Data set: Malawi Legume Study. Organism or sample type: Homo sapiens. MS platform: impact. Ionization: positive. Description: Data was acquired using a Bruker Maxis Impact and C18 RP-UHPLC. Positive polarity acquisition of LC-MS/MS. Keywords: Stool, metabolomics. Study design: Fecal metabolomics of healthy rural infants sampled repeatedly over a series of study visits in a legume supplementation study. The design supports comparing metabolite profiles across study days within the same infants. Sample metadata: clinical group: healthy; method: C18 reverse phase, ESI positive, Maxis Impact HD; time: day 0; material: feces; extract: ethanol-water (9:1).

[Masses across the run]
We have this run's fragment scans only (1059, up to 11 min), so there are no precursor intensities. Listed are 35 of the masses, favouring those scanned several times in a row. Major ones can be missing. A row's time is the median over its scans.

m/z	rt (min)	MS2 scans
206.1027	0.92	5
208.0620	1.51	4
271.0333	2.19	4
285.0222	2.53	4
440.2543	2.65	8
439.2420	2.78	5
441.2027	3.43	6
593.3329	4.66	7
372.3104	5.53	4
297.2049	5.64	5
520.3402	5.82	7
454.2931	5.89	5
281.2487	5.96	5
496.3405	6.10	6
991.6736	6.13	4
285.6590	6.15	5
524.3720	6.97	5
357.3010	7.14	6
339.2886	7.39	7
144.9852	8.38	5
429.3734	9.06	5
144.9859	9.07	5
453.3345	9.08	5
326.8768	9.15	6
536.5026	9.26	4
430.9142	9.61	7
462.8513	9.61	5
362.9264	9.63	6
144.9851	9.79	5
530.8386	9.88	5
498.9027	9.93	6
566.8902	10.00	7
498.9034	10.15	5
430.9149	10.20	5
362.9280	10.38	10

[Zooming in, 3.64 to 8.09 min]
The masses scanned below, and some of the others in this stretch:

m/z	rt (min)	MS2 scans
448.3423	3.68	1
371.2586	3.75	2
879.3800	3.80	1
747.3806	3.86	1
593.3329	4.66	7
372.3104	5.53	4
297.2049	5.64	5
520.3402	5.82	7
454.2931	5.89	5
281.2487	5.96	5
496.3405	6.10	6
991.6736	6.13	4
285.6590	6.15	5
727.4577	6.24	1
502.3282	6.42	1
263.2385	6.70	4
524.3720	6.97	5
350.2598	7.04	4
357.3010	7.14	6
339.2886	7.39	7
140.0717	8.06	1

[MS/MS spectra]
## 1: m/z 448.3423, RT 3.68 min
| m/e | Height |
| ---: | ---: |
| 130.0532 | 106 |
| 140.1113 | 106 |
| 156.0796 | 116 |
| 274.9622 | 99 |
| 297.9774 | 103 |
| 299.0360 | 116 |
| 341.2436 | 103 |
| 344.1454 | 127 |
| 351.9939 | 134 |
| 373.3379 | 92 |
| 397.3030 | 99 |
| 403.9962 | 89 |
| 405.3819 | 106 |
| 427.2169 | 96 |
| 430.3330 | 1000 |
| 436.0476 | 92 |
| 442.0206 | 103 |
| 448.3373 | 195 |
Best ion formula, uncertain: C27H46NO4+.
Peak formulas, by exact mass:
  m/z 156.0796 C11H10N+
  m/z 430.3330 C27H44NO3+ (H2O lost)
  m/z 448.3373 C27H46NO4+ precursor

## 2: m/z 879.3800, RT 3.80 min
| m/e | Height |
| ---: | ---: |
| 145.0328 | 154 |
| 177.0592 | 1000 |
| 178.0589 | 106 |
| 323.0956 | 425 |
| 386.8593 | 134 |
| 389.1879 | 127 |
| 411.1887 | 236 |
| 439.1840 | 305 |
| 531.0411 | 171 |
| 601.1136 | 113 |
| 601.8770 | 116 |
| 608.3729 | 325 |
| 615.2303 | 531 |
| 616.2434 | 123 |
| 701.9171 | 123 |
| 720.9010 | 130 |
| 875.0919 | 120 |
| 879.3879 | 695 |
Best ion formula, uncertain: C48H55N4O12+. This scan alone may not settle the call.
Peak formulas, by exact mass:
  m/z 601.1136 C30H21N2O12+
  m/z 879.3879 C48H55N4O12+ precursor

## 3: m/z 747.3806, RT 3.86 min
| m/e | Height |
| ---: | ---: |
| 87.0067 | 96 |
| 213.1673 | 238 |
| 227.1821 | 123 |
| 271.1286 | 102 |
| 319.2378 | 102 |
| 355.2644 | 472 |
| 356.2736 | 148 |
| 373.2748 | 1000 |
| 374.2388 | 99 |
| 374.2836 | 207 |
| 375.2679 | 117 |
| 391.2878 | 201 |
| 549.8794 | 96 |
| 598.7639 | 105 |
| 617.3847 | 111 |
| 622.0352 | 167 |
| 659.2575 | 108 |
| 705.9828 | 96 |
Composition C36H59O16+; not identified further. Class: Steroids and steroid derivatives. This scan alone may not settle the call.
Peak formulas, by exact mass:
  m/z 87.0067 C3H3O3+
  m/z 355.2644 C24H35O2+
  m/z 373.2748 C24H37O3+
  m/z 375.2679 C27H35O+
  m/z 391.2878 C24H39O4+
  m/z 617.3847 C32H57O11+

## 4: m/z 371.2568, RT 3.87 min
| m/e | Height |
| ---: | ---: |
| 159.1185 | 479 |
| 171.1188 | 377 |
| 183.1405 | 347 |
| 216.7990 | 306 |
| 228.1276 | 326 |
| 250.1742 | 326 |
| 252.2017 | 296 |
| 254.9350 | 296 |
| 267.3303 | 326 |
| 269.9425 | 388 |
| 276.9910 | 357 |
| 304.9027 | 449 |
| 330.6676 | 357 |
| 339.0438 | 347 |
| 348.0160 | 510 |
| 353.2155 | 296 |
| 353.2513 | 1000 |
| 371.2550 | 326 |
Composition C24H35O3+; not identified further. This scan alone may not settle the call. Much of the strong signal is not assigned to this ion.

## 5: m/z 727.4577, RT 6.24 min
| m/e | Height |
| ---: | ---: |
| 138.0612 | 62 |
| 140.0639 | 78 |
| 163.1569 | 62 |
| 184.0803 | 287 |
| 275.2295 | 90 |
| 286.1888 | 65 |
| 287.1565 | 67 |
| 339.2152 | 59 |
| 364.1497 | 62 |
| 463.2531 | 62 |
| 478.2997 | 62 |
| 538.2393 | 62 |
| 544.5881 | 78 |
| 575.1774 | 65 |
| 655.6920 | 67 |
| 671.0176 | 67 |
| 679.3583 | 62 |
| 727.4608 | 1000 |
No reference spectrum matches. No formula scored well.

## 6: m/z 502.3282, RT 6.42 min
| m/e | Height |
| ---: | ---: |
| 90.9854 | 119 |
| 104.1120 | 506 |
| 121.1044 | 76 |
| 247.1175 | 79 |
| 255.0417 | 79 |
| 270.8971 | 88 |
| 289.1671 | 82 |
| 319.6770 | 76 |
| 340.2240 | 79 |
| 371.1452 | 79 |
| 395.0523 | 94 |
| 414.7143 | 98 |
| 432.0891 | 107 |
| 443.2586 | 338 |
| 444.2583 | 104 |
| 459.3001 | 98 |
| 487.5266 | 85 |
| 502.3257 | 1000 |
Best ion formula, uncertain: C24H50NNaO6P+.

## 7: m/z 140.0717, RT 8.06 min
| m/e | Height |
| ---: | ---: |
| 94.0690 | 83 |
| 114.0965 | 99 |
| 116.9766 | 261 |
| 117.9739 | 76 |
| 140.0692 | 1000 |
Best ion formula, uncertain: C7H10NO2+.

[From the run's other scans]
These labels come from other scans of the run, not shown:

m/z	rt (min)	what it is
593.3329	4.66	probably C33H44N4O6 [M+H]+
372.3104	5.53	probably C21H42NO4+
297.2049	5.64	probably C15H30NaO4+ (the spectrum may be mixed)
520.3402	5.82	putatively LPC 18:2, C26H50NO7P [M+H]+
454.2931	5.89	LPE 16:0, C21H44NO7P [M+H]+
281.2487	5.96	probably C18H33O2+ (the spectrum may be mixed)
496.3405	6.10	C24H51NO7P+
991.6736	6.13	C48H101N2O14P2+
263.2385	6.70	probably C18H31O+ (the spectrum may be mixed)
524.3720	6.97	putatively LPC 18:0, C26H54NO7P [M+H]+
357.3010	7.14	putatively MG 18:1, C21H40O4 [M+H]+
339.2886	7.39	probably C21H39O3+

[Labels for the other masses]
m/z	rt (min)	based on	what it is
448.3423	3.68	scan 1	tentatively C27H46NO4+
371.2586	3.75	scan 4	probably C24H35O3+ (the spectrum may be mixed)
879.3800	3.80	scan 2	tentatively C48H55N4O12+
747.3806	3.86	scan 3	probably C36H59O16+
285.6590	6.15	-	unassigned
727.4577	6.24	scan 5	unassigned
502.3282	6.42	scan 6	tentatively C24H50NNaO6P+
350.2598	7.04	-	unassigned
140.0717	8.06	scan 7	tentatively C7H10NO2+